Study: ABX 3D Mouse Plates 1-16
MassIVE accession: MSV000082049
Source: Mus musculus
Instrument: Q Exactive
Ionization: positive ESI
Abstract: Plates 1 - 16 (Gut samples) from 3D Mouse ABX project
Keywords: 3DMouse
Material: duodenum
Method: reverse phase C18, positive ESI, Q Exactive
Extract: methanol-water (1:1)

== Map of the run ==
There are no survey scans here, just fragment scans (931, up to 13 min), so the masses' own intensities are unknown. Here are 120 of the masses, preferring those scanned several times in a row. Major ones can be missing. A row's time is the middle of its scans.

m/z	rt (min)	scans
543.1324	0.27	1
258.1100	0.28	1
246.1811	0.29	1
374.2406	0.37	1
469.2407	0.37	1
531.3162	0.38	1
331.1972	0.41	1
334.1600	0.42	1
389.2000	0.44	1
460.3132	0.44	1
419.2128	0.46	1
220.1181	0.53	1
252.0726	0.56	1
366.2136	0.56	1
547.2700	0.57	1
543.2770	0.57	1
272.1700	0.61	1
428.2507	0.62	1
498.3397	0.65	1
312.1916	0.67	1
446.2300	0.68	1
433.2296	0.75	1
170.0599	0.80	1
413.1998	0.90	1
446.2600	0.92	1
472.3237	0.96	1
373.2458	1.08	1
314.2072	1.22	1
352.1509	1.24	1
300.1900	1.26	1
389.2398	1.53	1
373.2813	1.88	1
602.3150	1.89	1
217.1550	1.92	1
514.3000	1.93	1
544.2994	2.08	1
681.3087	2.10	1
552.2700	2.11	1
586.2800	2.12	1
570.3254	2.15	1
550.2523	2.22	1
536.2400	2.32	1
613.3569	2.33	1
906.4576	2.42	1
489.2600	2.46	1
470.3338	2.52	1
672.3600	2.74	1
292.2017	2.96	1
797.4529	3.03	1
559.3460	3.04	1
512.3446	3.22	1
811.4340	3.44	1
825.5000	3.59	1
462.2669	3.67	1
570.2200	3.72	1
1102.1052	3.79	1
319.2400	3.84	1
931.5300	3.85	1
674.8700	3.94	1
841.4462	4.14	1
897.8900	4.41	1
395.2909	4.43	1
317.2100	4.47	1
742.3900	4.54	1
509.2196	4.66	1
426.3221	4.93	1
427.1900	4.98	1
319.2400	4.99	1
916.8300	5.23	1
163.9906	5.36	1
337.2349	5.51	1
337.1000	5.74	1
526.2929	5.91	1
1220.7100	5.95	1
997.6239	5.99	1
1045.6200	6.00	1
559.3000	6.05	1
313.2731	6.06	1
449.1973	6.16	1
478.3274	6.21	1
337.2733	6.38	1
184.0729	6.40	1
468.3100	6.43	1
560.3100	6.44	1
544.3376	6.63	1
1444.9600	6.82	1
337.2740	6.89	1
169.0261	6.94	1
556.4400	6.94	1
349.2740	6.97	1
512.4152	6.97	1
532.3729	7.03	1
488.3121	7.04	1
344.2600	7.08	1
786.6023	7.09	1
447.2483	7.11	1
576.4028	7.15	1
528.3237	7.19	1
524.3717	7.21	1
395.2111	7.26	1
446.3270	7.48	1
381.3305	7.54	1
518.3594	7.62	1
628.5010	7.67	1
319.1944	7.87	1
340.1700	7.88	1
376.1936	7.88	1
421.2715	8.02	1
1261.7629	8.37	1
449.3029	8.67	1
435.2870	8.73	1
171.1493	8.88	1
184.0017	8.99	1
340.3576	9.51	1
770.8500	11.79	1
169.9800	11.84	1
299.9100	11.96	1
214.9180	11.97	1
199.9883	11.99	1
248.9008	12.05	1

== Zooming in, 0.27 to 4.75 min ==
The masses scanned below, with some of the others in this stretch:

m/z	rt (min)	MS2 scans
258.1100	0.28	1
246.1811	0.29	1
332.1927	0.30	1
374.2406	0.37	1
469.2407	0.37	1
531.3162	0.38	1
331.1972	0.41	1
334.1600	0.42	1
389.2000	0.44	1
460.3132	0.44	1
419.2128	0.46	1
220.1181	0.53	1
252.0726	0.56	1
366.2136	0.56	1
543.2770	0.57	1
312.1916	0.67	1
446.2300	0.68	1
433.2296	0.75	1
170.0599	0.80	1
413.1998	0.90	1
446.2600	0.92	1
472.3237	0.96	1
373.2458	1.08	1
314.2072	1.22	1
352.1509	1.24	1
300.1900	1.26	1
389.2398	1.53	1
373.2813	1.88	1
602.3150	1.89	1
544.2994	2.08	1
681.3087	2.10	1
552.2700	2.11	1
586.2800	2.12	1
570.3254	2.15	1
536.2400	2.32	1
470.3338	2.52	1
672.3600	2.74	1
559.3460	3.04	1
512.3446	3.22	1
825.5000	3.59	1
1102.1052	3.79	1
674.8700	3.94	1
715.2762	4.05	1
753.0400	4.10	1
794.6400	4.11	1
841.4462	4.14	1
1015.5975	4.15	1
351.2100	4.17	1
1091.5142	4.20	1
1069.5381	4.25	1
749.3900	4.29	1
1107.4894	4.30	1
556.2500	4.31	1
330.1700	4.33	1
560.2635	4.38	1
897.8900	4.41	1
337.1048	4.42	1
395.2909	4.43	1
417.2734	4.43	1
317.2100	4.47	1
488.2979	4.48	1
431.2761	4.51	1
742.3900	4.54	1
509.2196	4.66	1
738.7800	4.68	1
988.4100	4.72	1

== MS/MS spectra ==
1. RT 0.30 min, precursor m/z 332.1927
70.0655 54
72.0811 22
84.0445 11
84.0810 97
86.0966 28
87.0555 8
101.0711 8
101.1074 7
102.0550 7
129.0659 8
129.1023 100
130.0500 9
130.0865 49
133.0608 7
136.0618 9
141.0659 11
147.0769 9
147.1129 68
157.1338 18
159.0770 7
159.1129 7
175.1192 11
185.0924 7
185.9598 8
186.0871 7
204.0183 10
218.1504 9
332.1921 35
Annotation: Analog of glutaminylleucyllysine (CC(C)CC(NC(=O)C(N)CCC(N)=O)C(=O)NC(CCCCN)C(=O)O); mass difference -56.0626, -C4H8. So [M+H]+ of C13H25N5O5. The formula is firmer than the structure.
Assigned peaks: 70.0655 C4H8N+; 72.0811 C4H10N+; 84.0445 C4H6NO+; 84.0810 C5H10N+; 86.0966 C5H12N+; 101.0711 C4H9N2O+; 101.1074 C5H13N2+; 102.0550 C4H8NO2+; 129.0659 C5H9N2O2+; 130.0500 C5H8NO3+; 130.0865 C6H12NO2+; 141.0659 C6H9N2O2+; 147.0769 C5H11N2O3+; 147.1129 C6H15N2O2+; 159.0770 C6H11N2O3+; 175.1192 C6H15N4O2+; 186.0871 C7H12N3O3+; 332.1921 precursor

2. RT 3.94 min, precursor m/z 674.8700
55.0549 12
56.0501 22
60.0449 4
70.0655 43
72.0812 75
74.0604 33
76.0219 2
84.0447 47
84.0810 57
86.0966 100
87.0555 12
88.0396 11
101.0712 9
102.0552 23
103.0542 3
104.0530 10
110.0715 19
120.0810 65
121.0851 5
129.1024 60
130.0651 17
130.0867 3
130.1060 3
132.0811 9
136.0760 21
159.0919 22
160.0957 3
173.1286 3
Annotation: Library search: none. No confident formula. By mass alone: 159.0919 C10H11N2+, 136.0760 C8H10NO+, 132.0811 C9H10N+, 130.0651 C9H8N+, 120.0810 C8H10N+, 110.0715 C5H8N3+, 102.0552 C4H8NO2+, 101.0712 C4H9N2O+, 88.0396 C3H6NO2+, 87.0555 C3H7N2O+, 86.0966 C5H12N+, 84.0810 C5H10N+, 84.0447 C4H6NO+, 74.0604 C3H8NO+, 72.0812 C4H10N+, 70.0655 C4H8N+, 56.0501 C3H6N+, 55.0549 C4H7+. Often a marker: 159.0919 (tryptophan immonium), 136.0760 (tyrosine immonium), 130.0651 (indole methylene); isomers are possible.

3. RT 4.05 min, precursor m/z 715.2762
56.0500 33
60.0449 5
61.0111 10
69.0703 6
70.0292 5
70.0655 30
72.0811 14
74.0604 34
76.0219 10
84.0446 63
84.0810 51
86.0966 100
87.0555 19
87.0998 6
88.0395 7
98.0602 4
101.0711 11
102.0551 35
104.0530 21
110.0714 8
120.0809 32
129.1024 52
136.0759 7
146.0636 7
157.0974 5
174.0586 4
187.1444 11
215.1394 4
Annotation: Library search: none. No confident formula. By mass alone: 157.0974 C7H13N2O2+, 136.0759 C8H10NO+, 120.0809 C8H10N+, 110.0714 C5H8N3+, 102.0551 C4H8NO2+, 101.0711 C4H9N2O+, 88.0395 C3H6NO2+, 87.0555 C3H7N2O+, 86.0966 C5H12N+, 84.0810 C5H10N+, 84.0446 C4H6NO+, 74.0604 C3H8NO+, 72.0811 C4H10N+, 70.0655 C4H8N+, 69.0703 C5H9+, 60.0449 C2H6NO+, 56.0500 C3H6N+. Often a marker: 120.0809 (phenylalanine immonium), 86.0966 (leucine or isoleucine immonium), 84.0810 (lysine or pipecolate immonium); isomers are possible.

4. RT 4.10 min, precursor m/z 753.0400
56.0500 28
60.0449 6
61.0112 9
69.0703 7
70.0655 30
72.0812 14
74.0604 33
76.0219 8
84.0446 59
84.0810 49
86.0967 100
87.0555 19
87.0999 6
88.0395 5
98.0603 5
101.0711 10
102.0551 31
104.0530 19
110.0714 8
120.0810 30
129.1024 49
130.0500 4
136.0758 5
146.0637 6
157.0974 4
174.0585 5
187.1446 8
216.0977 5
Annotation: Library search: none. No confident formula. By mass alone: 136.0758 C8H10NO+, 120.0810 C8H10N+, 110.0714 C5H8N3+, 102.0551 C4H8NO2+, 101.0711 C4H9N2O+, 88.0395 C3H6NO2+, 87.0555 C3H7N2O+, 86.0967 C5H12N+, 84.0810 C5H10N+, 84.0446 C4H6NO+, 74.0604 C3H8NO+, 72.0812 C4H10N+, 70.0655 C4H8N+, 69.0703 C5H9+, 60.0449 C2H6NO+, 56.0500 C3H6N+. Often a marker: 120.0810 (phenylalanine immonium), 86.0967 (leucine or isoleucine immonium), 84.0810 (lysine or pipecolate immonium); isomers are possible.

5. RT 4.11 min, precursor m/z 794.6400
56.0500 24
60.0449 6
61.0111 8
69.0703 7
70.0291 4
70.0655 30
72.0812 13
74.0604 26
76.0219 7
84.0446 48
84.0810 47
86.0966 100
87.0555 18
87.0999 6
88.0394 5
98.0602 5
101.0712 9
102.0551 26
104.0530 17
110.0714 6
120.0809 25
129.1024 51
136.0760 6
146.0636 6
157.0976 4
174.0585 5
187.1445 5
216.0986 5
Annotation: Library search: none. No confident formula. By mass alone: 136.0760 C8H10NO+, 120.0809 C8H10N+, 110.0714 C5H8N3+, 102.0551 C4H8NO2+, 101.0712 C4H9N2O+, 87.0555 C3H7N2O+, 86.0966 C5H12N+, 84.0810 C5H10N+, 84.0446 C4H6NO+, 74.0604 C3H8NO+, 72.0812 C4H10N+, 70.0655 C4H8N+, 69.0703 C5H9+, 60.0449 C2H6NO+, 56.0500 C3H6N+. Often a marker: 120.0809 (phenylalanine immonium), 86.0966 (leucine or isoleucine immonium), 84.0810 (lysine or pipecolate immonium); isomers are possible.

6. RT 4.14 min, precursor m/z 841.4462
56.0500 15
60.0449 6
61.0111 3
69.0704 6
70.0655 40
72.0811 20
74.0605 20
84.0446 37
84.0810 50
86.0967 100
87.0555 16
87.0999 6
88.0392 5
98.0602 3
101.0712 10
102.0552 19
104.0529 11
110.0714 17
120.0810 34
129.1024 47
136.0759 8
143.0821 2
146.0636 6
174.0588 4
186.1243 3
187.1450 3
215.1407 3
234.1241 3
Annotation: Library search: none. No confident formula. By mass alone: 136.0759 C8H10NO+, 120.0810 C8H10N+, 110.0714 C5H8N3+, 102.0552 C4H8NO2+, 101.0712 C4H9N2O+, 88.0392 C3H6NO2+, 87.0555 C3H7N2O+, 86.0967 C5H12N+, 84.0810 C5H10N+, 84.0446 C4H6NO+, 74.0605 C3H8NO+, 72.0811 C4H10N+, 70.0655 C4H8N+, 69.0704 C5H9+, 60.0449 C2H6NO+, 56.0500 C3H6N+. Often a marker: 120.0810 (phenylalanine immonium), 110.0714 (histidine immonium), 86.0967 (leucine or isoleucine immonium); isomers are possible.

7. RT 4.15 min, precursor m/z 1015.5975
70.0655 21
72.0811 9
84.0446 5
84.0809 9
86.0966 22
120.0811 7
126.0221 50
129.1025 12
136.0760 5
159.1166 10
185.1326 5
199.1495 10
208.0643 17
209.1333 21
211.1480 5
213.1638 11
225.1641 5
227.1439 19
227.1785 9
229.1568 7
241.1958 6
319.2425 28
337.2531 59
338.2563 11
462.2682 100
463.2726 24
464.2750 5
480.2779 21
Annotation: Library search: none. No confident formula. By mass alone: 159.1166 C12H15+, 136.0760 C8H10NO+, 120.0811 C8H10N+, 86.0966 C5H12N+, 84.0809 C5H10N+, 84.0446 C4H6NO+, 72.0811 C4H10N+, 70.0655 C4H8N+. Often a marker: 86.0966 (leucine or isoleucine immonium), 70.0655 (proline immonium); isomers are possible.

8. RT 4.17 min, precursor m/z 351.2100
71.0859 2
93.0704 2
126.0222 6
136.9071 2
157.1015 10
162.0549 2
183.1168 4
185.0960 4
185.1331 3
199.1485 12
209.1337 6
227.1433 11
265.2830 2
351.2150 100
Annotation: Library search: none. Tentative formulas, best first: C19H31N2O2S+, score 0.79. Top candidate: [M+H]+ of C19H30N2O2S. Assuming C19H31N2O2S+: assigned ions: 227.1433 C16H19O+, 209.1337 C16H17+, 199.1485 C15H19+, 185.1331 C14H17+, 185.0960 C13H13O+, 183.1168 C14H15+, 162.0549 C9H8NO2+, 157.1015 C12H13+, 93.0704 C7H9+, 71.0859 C5H11+.

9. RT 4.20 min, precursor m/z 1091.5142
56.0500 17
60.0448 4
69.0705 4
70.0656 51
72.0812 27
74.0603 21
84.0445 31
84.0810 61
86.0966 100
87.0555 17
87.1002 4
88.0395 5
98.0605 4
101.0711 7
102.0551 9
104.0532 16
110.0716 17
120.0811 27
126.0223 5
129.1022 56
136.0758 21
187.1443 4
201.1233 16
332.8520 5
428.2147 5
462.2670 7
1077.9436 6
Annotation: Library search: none. No confident formula. By mass alone: 136.0758 C8H10NO+, 120.0811 C8H10N+, 110.0716 C5H8N3+, 102.0551 C4H8NO2+, 101.0711 C4H9N2O+, 87.0555 C3H7N2O+, 86.0966 C5H12N+, 84.0810 C5H10N+, 84.0445 C4H6NO+, 74.0603 C3H8NO+, 72.0812 C4H10N+, 70.0656 C4H8N+, 56.0500 C3H6N+. Often a marker: 136.0758 (tyrosine immonium), 120.0811 (phenylalanine immonium), 110.0716 (histidine immonium); isomers are possible.

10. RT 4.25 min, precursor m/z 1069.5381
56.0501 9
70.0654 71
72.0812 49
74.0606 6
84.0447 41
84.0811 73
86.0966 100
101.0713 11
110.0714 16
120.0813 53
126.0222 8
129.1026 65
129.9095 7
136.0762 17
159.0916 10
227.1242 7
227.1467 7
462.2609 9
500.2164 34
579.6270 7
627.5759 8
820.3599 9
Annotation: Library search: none. No confident formula. By mass alone: 159.0916 C10H11N2+, 136.0762 C8H10NO+, 120.0813 C8H10N+, 110.0714 C5H8N3+, 101.0713 C4H9N2O+, 86.0966 C5H12N+, 84.0811 C5H10N+, 84.0447 C4H6NO+, 74.0606 C3H8NO+, 72.0812 C4H10N+, 70.0654 C4H8N+, 56.0501 C3H6N+. Often a marker: 136.0762 (tyrosine immonium), 120.0813 (phenylalanine immonium), 110.0714 (histidine immonium); isomers are possible.

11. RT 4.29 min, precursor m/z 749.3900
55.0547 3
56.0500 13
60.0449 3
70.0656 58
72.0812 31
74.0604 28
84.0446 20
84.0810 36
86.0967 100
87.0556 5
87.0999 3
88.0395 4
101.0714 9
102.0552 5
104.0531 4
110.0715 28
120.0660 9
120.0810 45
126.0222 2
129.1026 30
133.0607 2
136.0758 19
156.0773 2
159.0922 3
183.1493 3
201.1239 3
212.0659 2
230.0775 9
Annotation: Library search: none. No confident formula. By mass alone: 136.0758 C8H10NO+, 120.0810 C8H10N+, 120.0660 C4H10NO3+, 110.0715 C5H8N3+, 102.0552 C4H8NO2+, 101.0714 C4H9N2O+, 86.0967 C5H12N+, 84.0810 C5H10N+, 84.0446 C4H6NO+, 74.0604 C3H8NO+, 72.0812 C4H10N+, 70.0656 C4H8N+, 56.0500 C3H6N+. Often a marker: 136.0758 (tyrosine immonium), 120.0810 (phenylalanine immonium), 110.0715 (histidine immonium); isomers are possible.

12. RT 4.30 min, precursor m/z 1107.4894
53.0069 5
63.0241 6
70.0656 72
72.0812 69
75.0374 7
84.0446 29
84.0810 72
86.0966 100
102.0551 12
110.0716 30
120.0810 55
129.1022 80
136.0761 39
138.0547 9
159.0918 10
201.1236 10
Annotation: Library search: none. No confident formula. By mass alone: 159.0918 C10H11N2+, 136.0761 C8H10NO+, 120.0810 C8H10N+, 110.0716 C5H8N3+, 102.0551 C4H8NO2+, 86.0966 C5H12N+, 84.0810 C5H10N+, 84.0446 C4H6NO+, 72.0812 C4H10N+, 70.0656 C4H8N+. Often a marker: 136.0761 (tyrosine immonium), 120.0810 (phenylalanine immonium), 110.0716 (histidine immonium); isomers are possible.

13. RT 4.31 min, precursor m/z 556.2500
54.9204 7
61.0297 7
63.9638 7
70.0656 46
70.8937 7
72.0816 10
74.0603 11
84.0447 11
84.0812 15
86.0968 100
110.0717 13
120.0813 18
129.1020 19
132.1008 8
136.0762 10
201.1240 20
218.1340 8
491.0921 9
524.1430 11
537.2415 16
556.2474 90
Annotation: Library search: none. No confident formula. By mass alone: 136.0762 C8H10NO+, 120.0813 C8H10N+, 110.0717 C5H8N3+, 86.0968 C5H12N+, 84.0812 C5H10N+, 84.0447 C4H6NO+, 74.0603 C3H8NO+, 72.0816 C4H10N+, 70.0656 C4H8N+. Often a marker: 120.0813 (phenylalanine immonium), 86.0968 (leucine or isoleucine immonium), 70.0656 (proline immonium); isomers are possible.

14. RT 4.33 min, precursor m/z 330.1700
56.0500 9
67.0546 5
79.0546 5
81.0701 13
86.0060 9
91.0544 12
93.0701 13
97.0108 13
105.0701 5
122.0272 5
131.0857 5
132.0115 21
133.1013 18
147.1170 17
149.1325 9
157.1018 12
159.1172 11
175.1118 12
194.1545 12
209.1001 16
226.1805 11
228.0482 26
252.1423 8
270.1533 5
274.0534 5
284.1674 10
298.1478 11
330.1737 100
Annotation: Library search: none. No confident formula. By mass alone: 159.1172 C12H15+, 157.1018 C12H13+, 149.1325 C11H17+, 147.1170 C11H15+, 133.1013 C10H13+, 131.0857 C10H11+, 105.0701 C8H9+, 93.0701 C7H9+, 91.0544 C7H7+, 81.0701 C6H9+, 79.0546 C6H7+, 67.0546 C5H7+, 56.0500 C3H6N+. Often a marker: 91.0544 (benzyl or tropylium); isomers are possible.

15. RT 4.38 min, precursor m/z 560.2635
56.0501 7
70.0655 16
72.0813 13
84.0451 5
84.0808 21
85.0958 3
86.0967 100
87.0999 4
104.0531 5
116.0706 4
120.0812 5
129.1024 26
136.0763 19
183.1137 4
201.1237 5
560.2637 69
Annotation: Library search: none. No confident formula. By mass alone: 136.0763 C8H10NO+, 86.0967 C5H12N+, 84.0808 C5H10N+, 72.0813 C4H10N+, 70.0655 C4H8N+, 56.0501 C3H6N+. Often a marker: 136.0763 (tyrosine immonium), 86.0967 (leucine or isoleucine immonium), 84.0808 (lysine or pipecolate immonium); isomers are possible.

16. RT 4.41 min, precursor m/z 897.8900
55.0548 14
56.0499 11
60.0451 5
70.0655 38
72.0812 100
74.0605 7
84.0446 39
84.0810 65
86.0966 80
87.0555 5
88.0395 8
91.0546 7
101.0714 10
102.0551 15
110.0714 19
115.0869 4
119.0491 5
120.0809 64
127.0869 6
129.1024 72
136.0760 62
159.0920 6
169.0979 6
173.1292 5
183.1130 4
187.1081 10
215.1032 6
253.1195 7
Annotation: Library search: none. No confident formula. By mass alone: 159.0920 C10H11N2+, 136.0760 C8H10NO+, 127.0869 C6H11N2O+, 120.0809 C8H10N+, 110.0714 C5H8N3+, 102.0551 C4H8NO2+, 101.0714 C4H9N2O+, 91.0546 C7H7+, 88.0395 C3H6NO2+, 87.0555 C3H7N2O+, 86.0966 C5H12N+, 84.0810 C5H10N+, 84.0446 C4H6NO+, 74.0605 C3H8NO+, 72.0812 C4H10N+, 70.0655 C4H8N+, 60.0451 C2H6NO+, 56.0499 C3H6N+, 55.0548 C4H7+. Often a marker: 136.0760 (tyrosine immonium), 120.0809 (phenylalanine immonium), 110.0714 (histidine immonium); isomers are possible.

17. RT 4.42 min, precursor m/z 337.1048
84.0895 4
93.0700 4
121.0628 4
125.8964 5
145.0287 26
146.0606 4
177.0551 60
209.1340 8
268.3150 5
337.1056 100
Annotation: [M+Na]+ of C18H18O5; probably p-Hydroxyphenethyl trans-ferulate, COc1cc(C=CC(=O)OCCc2ccc(O)cc2)ccc1O or a near isomer. Confidence 0.77.
Assigned peaks: 93.0700 C7H9+; 121.0628 C6H10NaO+; 145.0287 C9H5O2+; 177.0551 C10H9O3+; 337.1056 precursor
Possible structures for C18H18O5 [M+Na]+ (probability): p-Hydroxyphenethyl trans-ferulate, COc1cc(C=CC(=O)OCCc2ccc(O)cc2)ccc1O (16%); other (84%)

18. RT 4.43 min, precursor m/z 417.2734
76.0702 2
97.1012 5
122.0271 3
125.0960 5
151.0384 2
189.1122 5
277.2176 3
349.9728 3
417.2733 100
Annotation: Ion C22H38N2NaO4+, likely [M+Na]+ of C22H38N2O4; structure open. Another ion of the same compound would help confirm this. Confidence 0.77.
Assigned peaks: 97.1012 C7H13+; 125.0960 C8H13O+; 151.0384 C8H7O3+; 189.1122 C9H17O4+; 277.2176 C18H29O2+; 417.2733 precursor

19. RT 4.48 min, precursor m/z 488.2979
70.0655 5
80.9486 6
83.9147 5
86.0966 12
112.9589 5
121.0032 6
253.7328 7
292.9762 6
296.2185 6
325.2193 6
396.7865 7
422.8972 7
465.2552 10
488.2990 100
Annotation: The ion is C26H43NNaO6+. A better scan would help confirm this.

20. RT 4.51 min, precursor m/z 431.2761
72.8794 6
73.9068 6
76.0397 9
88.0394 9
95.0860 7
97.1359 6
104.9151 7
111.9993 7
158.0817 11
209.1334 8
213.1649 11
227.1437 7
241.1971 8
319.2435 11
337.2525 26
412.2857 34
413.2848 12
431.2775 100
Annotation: The ion is C24H40NaO5+.

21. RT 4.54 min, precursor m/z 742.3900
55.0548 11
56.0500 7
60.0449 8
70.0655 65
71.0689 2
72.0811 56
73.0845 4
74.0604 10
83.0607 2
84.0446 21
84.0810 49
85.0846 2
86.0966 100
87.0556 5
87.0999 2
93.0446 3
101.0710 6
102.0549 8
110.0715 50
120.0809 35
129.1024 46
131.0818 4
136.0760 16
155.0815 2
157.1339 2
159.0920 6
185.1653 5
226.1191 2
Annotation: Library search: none. No confident formula. By mass alone: 159.0920 C10H11N2+, 136.0760 C8H10NO+, 120.0809 C8H10N+, 110.0715 C5H8N3+, 102.0549 C4H8NO2+, 101.0710 C4H9N2O+, 86.0966 C5H12N+, 84.0810 C5H10N+, 84.0446 C4H6NO+, 74.0604 C3H8NO+, 72.0811 C4H10N+, 70.0655 C4H8N+, 60.0449 C2H6NO+, 56.0500 C3H6N+, 55.0548 C4H7+. Often a marker: 136.0760 (tyrosine immonium), 120.0809 (phenylalanine immonium), 110.0715 (histidine immonium); isomers are possible.

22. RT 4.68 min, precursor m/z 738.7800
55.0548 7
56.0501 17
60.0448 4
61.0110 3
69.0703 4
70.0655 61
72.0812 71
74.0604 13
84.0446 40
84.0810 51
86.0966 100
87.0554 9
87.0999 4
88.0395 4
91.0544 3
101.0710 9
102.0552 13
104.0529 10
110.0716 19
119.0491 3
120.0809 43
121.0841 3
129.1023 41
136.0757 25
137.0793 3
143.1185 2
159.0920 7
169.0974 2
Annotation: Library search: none. Tentative formulas, best first: C47H100N3O2+, score 0.13. By mass alone: 159.0920 C10H11N2+, 136.0757 C8H10NO+, 120.0809 C8H10N+, 110.0716 C5H8N3+, 102.0552 C4H8NO2+, 101.0710 C4H9N2O+, 87.0554 C3H7N2O+, 86.0966 C5H12N+, 84.0810 C5H10N+, 84.0446 C4H6NO+, 74.0604 C3H8NO+, 72.0812 C4H10N+, 70.0655 C4H8N+, 56.0501 C3H6N+, 55.0548 C4H7+. Often a marker: 136.0757 (tyrosine immonium), 120.0809 (phenylalanine immonium), 110.0716 (histidine immonium); isomers are possible.

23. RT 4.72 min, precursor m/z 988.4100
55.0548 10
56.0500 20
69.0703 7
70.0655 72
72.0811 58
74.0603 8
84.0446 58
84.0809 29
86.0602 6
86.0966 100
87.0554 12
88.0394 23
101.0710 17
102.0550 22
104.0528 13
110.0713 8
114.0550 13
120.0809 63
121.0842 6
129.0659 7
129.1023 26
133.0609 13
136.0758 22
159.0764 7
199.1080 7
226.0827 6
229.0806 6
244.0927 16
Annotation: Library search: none. No confident formula. By mass alone: 159.0764 C6H11N2O3+, 136.0758 C8H10NO+, 129.0659 C5H9N2O2+, 120.0809 C8H10N+, 114.0550 C5H8NO2+, 110.0713 C5H8N3+, 102.0550 C4H8NO2+, 101.0710 C4H9N2O+, 88.0394 C3H6NO2+, 87.0554 C3H7N2O+, 86.0966 C5H12N+, 86.0602 C4H8NO+, 84.0809 C5H10N+, 84.0446 C4H6NO+, 74.0603 C3H8NO+, 72.0811 C4H10N+, 70.0655 C4H8N+, 69.0703 C5H9+, 56.0500 C3H6N+, 55.0548 C4H7+. Often a marker: 136.0758 (tyrosine immonium), 120.0809 (phenylalanine immonium), 86.0966 (leucine or isoleucine immonium); isomers are possible.

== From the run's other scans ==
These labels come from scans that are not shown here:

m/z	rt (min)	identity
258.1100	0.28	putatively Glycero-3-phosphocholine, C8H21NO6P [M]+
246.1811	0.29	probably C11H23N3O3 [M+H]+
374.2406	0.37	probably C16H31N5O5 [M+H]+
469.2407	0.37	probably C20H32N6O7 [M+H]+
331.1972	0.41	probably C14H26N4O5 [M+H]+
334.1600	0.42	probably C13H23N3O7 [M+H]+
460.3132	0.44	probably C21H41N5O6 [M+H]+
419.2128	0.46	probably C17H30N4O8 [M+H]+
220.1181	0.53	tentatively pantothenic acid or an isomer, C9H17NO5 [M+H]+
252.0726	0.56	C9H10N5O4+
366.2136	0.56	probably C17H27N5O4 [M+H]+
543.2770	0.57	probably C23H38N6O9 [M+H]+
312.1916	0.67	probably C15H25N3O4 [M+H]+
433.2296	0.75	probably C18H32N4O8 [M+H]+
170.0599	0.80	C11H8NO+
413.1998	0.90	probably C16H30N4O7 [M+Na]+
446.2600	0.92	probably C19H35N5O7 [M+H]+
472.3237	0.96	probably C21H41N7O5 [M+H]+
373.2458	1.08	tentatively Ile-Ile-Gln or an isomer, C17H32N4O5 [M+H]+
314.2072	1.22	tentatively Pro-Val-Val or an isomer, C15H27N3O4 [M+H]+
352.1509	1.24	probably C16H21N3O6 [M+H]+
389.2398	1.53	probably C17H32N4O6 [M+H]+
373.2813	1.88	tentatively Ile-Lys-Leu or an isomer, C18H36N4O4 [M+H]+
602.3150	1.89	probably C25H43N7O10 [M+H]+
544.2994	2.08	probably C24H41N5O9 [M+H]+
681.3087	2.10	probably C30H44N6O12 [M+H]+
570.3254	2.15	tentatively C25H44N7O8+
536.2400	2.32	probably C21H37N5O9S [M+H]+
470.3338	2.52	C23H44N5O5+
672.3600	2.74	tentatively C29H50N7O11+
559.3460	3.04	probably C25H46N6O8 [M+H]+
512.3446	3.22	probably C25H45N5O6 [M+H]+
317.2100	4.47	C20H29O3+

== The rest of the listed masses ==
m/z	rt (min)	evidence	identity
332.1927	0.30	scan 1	probably C13H25N5O5 [M+H]+
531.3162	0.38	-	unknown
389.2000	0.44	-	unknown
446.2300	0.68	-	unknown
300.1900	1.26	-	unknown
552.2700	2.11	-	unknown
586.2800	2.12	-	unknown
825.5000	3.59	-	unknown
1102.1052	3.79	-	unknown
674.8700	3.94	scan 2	unknown
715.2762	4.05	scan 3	unknown
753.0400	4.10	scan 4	unknown
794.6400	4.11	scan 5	unknown
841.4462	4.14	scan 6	unknown
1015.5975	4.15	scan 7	unknown
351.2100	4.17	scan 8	unknown
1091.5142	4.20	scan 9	unknown
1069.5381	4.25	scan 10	unknown
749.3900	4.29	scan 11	unknown
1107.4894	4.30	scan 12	unknown
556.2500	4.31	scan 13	unknown
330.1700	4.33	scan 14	unknown
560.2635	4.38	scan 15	unknown
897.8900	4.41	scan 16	unknown
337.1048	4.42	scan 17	likely p-Hydroxyphenethyl trans-ferulate or an isomer, C18H18O5 [M+Na]+
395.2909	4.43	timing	probably [M+H]+ of the molecule that gives 417.2734 (C22H38N2O4)
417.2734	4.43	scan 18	probably C22H38N2O4 [M+Na]+
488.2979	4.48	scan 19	probably C26H43NNaO6+
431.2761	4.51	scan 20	probably C24H40NaO5+
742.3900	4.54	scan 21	unknown
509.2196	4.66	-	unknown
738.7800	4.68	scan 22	unknown
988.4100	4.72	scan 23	unknown

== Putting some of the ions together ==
- At 4.43 min, 2 masses probably come from one molecule, C22H38N2O4: 417.2734 [M+Na]+ and 395.2909 [M+H]+.